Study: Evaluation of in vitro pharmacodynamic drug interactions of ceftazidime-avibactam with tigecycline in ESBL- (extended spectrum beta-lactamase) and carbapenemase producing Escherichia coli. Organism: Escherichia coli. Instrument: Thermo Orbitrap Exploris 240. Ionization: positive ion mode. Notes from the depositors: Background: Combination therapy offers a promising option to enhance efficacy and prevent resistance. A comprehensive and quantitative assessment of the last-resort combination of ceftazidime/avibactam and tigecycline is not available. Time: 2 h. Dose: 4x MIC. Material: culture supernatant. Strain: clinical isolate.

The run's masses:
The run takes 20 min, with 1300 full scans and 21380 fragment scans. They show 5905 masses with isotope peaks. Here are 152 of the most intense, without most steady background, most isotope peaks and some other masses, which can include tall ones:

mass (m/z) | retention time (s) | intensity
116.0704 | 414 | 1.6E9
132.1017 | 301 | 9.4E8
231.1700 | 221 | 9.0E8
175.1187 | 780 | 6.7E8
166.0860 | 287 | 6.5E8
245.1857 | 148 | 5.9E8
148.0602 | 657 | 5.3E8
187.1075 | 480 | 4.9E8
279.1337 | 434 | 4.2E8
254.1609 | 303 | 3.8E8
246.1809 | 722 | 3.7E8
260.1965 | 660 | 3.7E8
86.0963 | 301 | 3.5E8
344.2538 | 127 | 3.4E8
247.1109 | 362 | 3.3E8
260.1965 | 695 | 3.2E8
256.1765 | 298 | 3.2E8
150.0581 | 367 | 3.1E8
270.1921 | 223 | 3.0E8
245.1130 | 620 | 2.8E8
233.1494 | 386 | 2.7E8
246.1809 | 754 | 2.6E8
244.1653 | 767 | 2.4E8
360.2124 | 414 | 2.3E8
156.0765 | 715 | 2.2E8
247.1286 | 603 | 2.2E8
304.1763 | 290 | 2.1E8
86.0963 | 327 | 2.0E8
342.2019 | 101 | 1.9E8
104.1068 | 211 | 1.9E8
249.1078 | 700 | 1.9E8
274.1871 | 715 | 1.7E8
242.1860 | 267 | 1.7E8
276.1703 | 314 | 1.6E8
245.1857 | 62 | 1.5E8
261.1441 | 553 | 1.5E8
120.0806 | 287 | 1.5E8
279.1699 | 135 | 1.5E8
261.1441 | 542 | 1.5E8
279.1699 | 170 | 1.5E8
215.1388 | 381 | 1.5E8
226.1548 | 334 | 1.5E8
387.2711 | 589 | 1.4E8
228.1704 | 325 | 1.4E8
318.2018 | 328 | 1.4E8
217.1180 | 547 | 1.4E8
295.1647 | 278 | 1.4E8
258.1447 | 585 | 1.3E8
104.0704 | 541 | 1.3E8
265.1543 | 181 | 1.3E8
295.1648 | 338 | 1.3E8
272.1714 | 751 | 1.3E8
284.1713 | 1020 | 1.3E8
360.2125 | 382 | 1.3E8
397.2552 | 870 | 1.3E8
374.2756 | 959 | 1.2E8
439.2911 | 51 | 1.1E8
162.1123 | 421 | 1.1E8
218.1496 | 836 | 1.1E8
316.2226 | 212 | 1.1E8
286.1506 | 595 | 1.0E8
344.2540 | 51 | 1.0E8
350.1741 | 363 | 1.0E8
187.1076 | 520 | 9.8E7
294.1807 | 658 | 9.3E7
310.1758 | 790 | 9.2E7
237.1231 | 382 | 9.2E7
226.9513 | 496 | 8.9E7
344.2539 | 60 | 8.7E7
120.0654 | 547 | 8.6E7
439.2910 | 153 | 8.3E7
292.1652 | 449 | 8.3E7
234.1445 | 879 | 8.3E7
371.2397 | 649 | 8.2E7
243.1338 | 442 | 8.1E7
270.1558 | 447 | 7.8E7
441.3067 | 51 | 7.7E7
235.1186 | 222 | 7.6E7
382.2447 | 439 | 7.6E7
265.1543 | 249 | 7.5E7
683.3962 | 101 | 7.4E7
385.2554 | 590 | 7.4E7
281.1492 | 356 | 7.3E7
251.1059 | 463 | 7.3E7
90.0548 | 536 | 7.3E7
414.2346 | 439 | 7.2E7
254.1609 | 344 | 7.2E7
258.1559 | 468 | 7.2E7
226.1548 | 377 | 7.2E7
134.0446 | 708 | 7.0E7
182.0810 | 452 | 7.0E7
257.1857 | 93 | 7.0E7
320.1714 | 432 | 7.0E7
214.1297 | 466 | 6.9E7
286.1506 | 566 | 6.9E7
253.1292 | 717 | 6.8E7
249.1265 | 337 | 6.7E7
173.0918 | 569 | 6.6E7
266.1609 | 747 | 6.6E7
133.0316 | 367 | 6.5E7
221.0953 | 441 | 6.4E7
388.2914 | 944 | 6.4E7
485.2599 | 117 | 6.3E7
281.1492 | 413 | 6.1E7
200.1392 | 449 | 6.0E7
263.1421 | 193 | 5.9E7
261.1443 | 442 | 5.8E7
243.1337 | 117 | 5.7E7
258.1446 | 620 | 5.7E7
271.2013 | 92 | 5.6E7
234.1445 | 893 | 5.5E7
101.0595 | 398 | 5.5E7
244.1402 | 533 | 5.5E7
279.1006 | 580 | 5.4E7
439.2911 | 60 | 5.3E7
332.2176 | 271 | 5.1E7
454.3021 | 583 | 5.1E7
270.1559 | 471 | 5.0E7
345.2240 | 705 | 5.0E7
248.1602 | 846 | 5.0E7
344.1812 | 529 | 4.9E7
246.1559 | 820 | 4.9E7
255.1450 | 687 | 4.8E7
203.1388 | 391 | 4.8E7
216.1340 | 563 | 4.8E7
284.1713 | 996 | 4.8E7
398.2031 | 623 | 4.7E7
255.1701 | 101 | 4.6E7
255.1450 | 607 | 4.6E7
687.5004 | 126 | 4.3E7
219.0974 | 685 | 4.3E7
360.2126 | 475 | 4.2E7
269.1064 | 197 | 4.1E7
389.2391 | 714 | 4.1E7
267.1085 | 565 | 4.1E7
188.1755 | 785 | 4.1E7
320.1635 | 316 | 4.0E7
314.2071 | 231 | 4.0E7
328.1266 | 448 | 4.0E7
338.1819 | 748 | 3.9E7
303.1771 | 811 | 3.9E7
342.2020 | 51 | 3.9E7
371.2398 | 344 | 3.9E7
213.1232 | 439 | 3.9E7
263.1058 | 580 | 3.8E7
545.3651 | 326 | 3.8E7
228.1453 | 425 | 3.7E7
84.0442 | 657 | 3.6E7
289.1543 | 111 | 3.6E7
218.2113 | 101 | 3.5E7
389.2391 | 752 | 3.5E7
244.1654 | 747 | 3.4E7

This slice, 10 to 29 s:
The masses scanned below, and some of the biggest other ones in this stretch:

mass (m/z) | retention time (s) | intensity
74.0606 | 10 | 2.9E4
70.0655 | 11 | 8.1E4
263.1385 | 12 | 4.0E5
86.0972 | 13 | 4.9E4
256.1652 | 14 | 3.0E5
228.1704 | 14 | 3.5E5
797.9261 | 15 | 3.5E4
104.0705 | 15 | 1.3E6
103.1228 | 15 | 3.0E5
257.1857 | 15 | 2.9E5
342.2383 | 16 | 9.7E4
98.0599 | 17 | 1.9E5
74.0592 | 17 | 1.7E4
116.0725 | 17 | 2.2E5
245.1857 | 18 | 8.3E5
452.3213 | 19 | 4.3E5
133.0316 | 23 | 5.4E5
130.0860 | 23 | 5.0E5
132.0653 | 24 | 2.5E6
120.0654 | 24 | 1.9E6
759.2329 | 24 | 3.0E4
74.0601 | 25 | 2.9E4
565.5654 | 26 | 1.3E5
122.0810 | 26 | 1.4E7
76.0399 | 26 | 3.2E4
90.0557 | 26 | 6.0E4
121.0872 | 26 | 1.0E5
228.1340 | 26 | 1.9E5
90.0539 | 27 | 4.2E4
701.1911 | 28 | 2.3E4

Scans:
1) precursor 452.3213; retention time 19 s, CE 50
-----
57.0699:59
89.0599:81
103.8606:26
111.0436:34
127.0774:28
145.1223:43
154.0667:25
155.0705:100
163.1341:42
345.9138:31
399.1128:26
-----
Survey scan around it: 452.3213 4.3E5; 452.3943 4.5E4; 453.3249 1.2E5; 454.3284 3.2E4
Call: [M+NH4]+ of C22H42O8; probably Bis[2-(2-butoxyethoxy)ethyl] hexandioate, CCCCOCCOCCOC(=O)CCCCC(=O)OCCOCCOCCCC or a near isomer. Estimated probability 0.88.
Chance of each structure for C22H42O8 [M+NH4]+:
  Bis[2-(2-butoxyethoxy)ethyl] hexandioate, CCCCOCCOCCOC(=O)CCCCC(=O)OCCOCCOCCCC: 0.38
  none of these: 0.62
Peak assignments:
  57.0699 C4H9+
  89.0599 C4H9O2+
  111.0436 C6H7O2+
  145.1223 C8H17O2+
  155.0705 C8H11O3+

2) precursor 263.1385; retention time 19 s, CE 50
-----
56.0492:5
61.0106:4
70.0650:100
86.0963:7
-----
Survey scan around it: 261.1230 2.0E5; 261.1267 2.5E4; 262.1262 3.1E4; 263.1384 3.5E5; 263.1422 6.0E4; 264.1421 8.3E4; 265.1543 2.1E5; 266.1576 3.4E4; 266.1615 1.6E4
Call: Ion C14H19N2O3+, likely [M+H]+ of C14H18N2O3; structure open. A better scan would help confirm this. Estimated probability 0.81.
Chance of each structure for C14H18N2O3 [M+H]+:
  Prolylyphenylalanine, O=C(O)C(Cc1ccccc1)NC(=O)C1CCCN1: 0.10
  none of these: 0.90
Peak assignments:
  56.0492 C3H6N+
  70.0650 C4H8N+
  86.0963 C5H12N+

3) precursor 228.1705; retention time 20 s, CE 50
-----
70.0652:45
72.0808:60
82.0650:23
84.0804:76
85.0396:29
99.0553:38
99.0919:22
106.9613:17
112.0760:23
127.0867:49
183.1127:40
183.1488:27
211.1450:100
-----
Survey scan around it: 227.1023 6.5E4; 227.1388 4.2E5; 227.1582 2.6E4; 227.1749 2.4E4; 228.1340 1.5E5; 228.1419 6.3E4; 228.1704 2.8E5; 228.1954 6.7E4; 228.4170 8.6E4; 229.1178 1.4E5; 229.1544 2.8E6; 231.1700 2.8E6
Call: Composition C11H22N3O2+; not identified further. Estimated probability 0.97. The spectrum may be mixed.
Peak assignments:
  70.0652 C4H8N+
  72.0808 C4H10N+
  82.0650 C5H8N+
  84.0804 C5H10N+
  85.0396 C3H5N2O+
  99.0553 C4H7N2O+
  99.0919 C5H11N2+
  112.0760 C6H10NO+
  127.0867 C6H11N2O+
  183.1127 C9H15N2O2+ (C2H7N lost)
  183.1488 C10H19N2O+ (CH3NO lost)

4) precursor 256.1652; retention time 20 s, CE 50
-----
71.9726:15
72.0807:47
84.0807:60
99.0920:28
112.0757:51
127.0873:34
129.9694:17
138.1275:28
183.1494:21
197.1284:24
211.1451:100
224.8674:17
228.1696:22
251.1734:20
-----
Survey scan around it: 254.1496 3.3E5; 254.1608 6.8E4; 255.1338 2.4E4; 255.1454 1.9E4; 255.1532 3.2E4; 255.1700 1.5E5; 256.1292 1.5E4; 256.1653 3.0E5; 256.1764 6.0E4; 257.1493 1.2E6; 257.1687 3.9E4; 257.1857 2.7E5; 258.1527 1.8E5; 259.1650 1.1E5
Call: Composition C12H22N3O3+; not identified further. Estimated probability 0.99. Class: Carboxylic acids and derivatives.
Peak assignments:
  72.0807 C4H10N+
  84.0807 C5H10N+
  99.0920 C5H11N2+
  112.0757 C6H10NO+
  127.0873 C6H11N2O+
  138.1275 C9H16N+
  183.1494 C10H19N2O+ (C2H3NO2 lost)
  197.1284 C10H17N2O2+ (C2H5NO lost)
  228.1696 C11H22N3O2+ (CO lost)

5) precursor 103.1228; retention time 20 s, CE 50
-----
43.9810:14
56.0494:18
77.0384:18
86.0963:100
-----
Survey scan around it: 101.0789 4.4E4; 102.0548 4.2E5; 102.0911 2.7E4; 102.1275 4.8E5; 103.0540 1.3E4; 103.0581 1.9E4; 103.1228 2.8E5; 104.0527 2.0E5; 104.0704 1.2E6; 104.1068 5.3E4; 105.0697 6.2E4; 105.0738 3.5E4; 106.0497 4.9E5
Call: [M+H]+ of C5H14N2, probably Cadaverine, NCCCCCN. Estimated probability 0.84. Class: Organonitrogen compounds.
Chance of each structure for C5H14N2 [M+H]+:
  Cadaverine, NCCCCCN: 0.84
  none of these: 0.16
Peak assignments:
  56.0494 C3H6N+
  86.0963 C5H12N+ (NH3 lost)

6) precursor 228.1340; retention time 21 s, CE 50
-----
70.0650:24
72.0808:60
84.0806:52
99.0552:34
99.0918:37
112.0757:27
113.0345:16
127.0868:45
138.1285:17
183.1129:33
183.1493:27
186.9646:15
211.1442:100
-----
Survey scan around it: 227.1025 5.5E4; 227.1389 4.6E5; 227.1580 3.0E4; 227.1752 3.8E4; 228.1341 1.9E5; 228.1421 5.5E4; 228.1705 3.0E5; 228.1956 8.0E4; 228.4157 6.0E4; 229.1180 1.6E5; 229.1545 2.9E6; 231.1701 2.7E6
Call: Composition C10H18N3O3+; not identified further. Another ion of the same compound would help confirm this. Estimated probability 0.97. The spectrum may be mixed.
Peak assignments:
  70.0650 C4H8N+
  72.0808 C4H10N+
  84.0806 C5H10N+
  99.0552 C4H7N2O+
  99.0918 C5H11N2+
  112.0757 C6H10NO+
  113.0345 C4H5N2O2+
  127.0868 C6H11N2O+
  138.1285 C9H16N+ (CH2N2O3 lost)
  183.1129 C9H15N2O2+ (CH3NO lost)

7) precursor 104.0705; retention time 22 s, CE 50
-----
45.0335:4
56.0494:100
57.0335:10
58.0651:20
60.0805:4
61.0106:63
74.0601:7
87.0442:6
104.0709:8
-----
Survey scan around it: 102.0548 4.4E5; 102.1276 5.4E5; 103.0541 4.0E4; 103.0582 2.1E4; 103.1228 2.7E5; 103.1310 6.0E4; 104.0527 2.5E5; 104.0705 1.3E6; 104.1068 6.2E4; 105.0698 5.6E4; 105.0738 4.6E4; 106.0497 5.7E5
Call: Ion C4H10NO2+, likely [M+H]+ of C4H9NO2; structure open. Estimated probability 0.86.
Chance of each structure for C4H9NO2 [M+H]+:
  (3-aminooxetan-3-yl)methanol, NC1(CO)COC1: 0.11
  none of these: 0.89
Peak assignments:
  45.0335 C2H5O+ (C2H5NO lost)
  56.0494 C3H6N+ (CH4O2 lost)
  57.0335 C3H5O+ (CH5NO lost)
  58.0651 C3H8N+ (CH2O2 lost)
  60.0805 C3H10N+ (CO2 lost)
  74.0601 C3H8NO+ (CH2O lost)
  87.0442 C4H7O2+ (NH3 lost)
  104.0709 C4H10NO2+ precursor

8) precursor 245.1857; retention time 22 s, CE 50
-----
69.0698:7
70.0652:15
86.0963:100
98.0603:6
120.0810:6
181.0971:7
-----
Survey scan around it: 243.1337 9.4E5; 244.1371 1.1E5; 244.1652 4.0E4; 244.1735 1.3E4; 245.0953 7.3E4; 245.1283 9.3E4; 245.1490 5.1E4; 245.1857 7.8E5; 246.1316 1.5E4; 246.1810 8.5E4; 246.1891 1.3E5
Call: [M+H]+ of C12H24N2O3; a weak lead is H-Leu-Ile-OH, CCC(C)C(NC(=O)C(N)CC(C)C)C(=O)O or something close to it. Estimated probability 0.57. Class: Carboxylic acids and derivatives.
Peak assignments:
  69.0698 C5H9+
  70.0652 C4H8N+
  86.0963 C5H12N+
  98.0603 C5H8NO+
  120.0810 C8H10N+

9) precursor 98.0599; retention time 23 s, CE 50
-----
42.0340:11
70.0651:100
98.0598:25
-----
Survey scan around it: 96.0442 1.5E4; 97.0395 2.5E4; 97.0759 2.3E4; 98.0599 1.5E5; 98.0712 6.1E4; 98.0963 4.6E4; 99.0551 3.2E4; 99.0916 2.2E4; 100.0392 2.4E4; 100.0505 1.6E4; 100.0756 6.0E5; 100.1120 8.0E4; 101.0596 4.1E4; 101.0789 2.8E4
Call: Ion C5H8NO+, likely [M+H]+ of C5H7NO; structure open. A better scan would help confirm this. Estimated probability 0.78.
Chance of each structure for C5H9NO2 [M+H-H2O]+:
  Proline, O=C(O)C1CCCN1: 0.13
  none of these: 0.87
Peak assignments:
  42.0340 C2H4N+ (C3H4O lost)
  70.0651 C4H8N+ (CO lost)
  98.0598 C5H8NO+ precursor

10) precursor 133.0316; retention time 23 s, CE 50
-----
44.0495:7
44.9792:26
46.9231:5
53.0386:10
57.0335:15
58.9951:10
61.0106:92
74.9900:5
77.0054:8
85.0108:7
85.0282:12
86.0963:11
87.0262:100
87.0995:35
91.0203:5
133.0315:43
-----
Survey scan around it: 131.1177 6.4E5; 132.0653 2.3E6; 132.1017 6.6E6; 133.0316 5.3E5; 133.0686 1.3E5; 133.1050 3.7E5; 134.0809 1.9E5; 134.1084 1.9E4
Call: Losses from the precursor: CH2O2 to 87.0262. Small ions: 85.0282 C4H5O2+, 57.0335 C3H5O+, 53.0386 C4H5+. The spectrum may be mixed.

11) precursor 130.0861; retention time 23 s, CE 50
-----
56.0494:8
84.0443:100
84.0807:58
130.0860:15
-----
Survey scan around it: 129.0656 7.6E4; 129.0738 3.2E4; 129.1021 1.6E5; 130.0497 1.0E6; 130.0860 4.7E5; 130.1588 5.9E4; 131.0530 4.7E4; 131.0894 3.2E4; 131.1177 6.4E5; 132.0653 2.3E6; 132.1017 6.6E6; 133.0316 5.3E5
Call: Tentatively Pipecolic acid, O=C(O)C1CCCCN1 (C6H11NO2, [M+H]+). Estimated probability 0.69. Class: Carboxylic acids and derivatives. The spectrum may be mixed.
Chance of each structure for C6H11NO2 [M+H]+:
  Pipecolic acid, O=C(O)C1CCCCN1: 0.69
  none of these: 0.31
Peak assignments:
  56.0494 C3H6N+ (C3H6O2 lost)
  84.0443 C4H6NO+ (C2H6O lost)
  84.0807 C5H10N+ (CH2O2 lost)
  130.0860 C6H12NO2+ precursor

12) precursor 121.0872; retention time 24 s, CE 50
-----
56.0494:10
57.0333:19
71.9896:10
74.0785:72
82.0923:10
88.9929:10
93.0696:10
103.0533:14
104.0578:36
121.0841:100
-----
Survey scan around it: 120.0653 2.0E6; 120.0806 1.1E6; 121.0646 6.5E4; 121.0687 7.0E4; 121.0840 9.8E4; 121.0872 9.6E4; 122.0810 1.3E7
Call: Small ions: 93.0696 C7H9+, 56.0494 C3H6N+. The spectrum may be mixed.

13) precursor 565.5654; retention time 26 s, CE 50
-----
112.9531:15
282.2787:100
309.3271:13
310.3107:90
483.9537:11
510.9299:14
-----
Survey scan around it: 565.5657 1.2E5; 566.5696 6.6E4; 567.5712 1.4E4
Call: Tentative composition C36H73N2O2+. Estimated probability 0.52.
Chance of each structure for C36H72N2O2 [M+H]+:
  N-[2-(hexadecanoylamino)ethyl]octadecanamide, CCCCCCCCCCCCCCCCCC(=O)NCCNC(=O)CCCCCCCCCCCCCCC: 0.23
  none of these: 0.77
Peak assignments:
  282.2787 C18H36NO+
  309.3271 C20H41N2+
  310.3107 C20H40NO+

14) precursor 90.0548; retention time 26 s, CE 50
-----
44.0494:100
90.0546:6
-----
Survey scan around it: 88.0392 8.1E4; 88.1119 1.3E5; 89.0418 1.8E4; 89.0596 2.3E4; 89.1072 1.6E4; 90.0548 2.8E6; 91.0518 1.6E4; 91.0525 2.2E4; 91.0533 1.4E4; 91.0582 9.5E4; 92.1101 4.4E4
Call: Tentatively Alanine, CC(N)C(=O)O (C3H7NO2, [M+H]+). Estimated probability 0.51. Class: Carboxylic acids and derivatives.
Chance of each structure for C3H7NO2 [M+H]+:
  Alanine, CC(N)C(=O)O: 0.51
  Sarcosine, CNCC(=O)O: 0.13
  none of these: 0.36
Peak assignments:
  44.0494 C2H6N+ (CH2O2 lost)
  90.0546 C3H8NO2+ precursor

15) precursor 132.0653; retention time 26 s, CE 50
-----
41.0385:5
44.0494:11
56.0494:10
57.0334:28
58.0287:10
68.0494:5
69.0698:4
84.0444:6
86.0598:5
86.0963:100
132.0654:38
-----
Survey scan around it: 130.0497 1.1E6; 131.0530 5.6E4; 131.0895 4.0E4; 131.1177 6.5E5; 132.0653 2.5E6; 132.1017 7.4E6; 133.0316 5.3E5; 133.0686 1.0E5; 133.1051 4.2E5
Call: Composition C5H10NO3+; not identified further. Much of the strong signal is not assigned to this ion. The spectrum may be mixed.

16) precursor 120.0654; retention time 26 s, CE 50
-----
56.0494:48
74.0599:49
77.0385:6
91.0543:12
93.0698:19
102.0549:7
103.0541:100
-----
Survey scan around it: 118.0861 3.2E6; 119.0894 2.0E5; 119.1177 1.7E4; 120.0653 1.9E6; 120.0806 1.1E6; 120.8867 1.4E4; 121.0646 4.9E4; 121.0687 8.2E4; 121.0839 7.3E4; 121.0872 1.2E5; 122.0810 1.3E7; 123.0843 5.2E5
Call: Composition C4H10NO3+; not identified further.

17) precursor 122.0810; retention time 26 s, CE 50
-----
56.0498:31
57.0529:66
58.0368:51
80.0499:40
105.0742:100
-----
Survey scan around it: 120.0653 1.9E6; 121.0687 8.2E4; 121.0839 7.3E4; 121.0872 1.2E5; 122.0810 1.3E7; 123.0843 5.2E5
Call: Ion C4H12NO3+, likely [M+H]+ of C4H11NO3; structure open. Much of the strong signal is not assigned to this ion.

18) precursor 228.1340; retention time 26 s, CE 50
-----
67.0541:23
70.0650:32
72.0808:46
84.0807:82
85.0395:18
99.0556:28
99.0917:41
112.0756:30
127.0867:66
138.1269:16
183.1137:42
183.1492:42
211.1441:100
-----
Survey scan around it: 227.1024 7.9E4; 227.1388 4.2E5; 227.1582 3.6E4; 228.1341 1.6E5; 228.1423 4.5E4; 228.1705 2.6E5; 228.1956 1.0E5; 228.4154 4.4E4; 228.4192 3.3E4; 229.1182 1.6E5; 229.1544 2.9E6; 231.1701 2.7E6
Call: Composition C10H18N3O3+; not identified further. Another ion of the same compound would help confirm this. Estimated probability 0.97. The spectrum may be mixed.
Peak assignments:
  67.0541 C5H7+
  70.0650 C4H8N+
  72.0808 C4H10N+
  84.0807 C5H10N+
  85.0395 C3H5N2O+
  99.0556 C4H7N2O+
  99.0917 C5H11N2+
  112.0756 C6H10NO+
  127.0867 C6H11N2O+
  138.1269 C9H16N+ (CH2N2O3 lost)

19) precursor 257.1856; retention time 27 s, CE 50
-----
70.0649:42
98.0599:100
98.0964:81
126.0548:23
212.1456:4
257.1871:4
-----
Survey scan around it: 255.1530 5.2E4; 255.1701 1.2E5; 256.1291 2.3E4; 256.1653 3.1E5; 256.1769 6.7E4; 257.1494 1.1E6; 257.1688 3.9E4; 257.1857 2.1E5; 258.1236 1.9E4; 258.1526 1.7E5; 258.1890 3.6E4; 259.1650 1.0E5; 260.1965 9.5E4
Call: Tentative composition C13H25N2O3+. Estimated probability 0.83. The spectrum may be mixed.
Peak assignments:
  70.0649 C4H8N+
  98.0599 C5H8NO+
  98.0964 C6H12N+
  126.0548 C6H8NO2+
  257.1871 C13H25N2O3+ precursor

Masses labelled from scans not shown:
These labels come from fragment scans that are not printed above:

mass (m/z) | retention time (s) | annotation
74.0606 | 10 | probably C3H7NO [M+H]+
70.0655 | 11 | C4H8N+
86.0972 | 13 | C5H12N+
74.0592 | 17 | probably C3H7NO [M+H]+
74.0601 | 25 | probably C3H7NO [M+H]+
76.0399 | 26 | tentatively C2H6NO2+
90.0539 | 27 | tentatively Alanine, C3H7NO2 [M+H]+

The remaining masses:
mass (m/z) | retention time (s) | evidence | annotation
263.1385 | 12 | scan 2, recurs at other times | probably C14H18N2O3 [M+H]+ (perhaps background, or a peak's tail)
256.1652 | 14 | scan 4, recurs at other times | C12H22N3O3+ (perhaps background, or a peak's tail)
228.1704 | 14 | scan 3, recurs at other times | C11H22N3O2+ (the spectrum may be mixed) (perhaps background, or a peak's tail)
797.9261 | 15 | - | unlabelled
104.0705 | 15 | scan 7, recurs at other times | probably C4H9NO2 [M+H]+ (perhaps background, or a peak's tail)
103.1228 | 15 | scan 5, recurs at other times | likely Cadaverine, C5H14N2 [M+H]+ (perhaps background, or a peak's tail)
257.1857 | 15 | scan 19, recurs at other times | tentatively C13H25N2O3+ (the spectrum may be mixed) (perhaps background, or a peak's tail)
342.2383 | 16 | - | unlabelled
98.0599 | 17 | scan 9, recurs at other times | probably C5H7NO [M+H]+ (perhaps background, or a peak's tail)
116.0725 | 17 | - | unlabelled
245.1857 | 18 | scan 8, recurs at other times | tentatively H-Leu-Ile-OH or an isomer, C12H24N2O3 [M+H]+ (perhaps background, or a peak's tail)
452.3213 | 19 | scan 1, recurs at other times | likely Bis[2-(2-butoxyethoxy)ethyl] hexandioate or an isomer, C22H42O8 [M+NH4]+, usually a lab contaminant (perhaps background, or a peak's tail)
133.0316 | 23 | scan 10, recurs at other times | unlabelled (perhaps background, or a peak's tail)
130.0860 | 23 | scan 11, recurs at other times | tentatively Pipecolic acid, C6H11NO2 [M+H]+ (the spectrum may be mixed) (perhaps background, or a peak's tail)
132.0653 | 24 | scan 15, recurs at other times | probably C5H10NO3+ (the spectrum may be mixed) (perhaps background, or a peak's tail)
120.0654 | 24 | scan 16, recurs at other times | probably C4H10NO3+ (perhaps background, or a peak's tail)
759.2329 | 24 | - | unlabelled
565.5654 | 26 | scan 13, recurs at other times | tentatively C36H73N2O2+ (perhaps background, or a peak's tail)
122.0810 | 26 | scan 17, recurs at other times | probably C4H11NO3 [M+H]+ (the spectrum may be mixed) (perhaps background, or a peak's tail)
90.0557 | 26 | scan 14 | tentatively Alanine, C3H7NO2 [M+H]+
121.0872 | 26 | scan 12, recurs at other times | unlabelled (perhaps background, or a peak's tail)
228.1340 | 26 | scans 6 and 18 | probably C10H18N3O3+ (the spectrum may be mixed)
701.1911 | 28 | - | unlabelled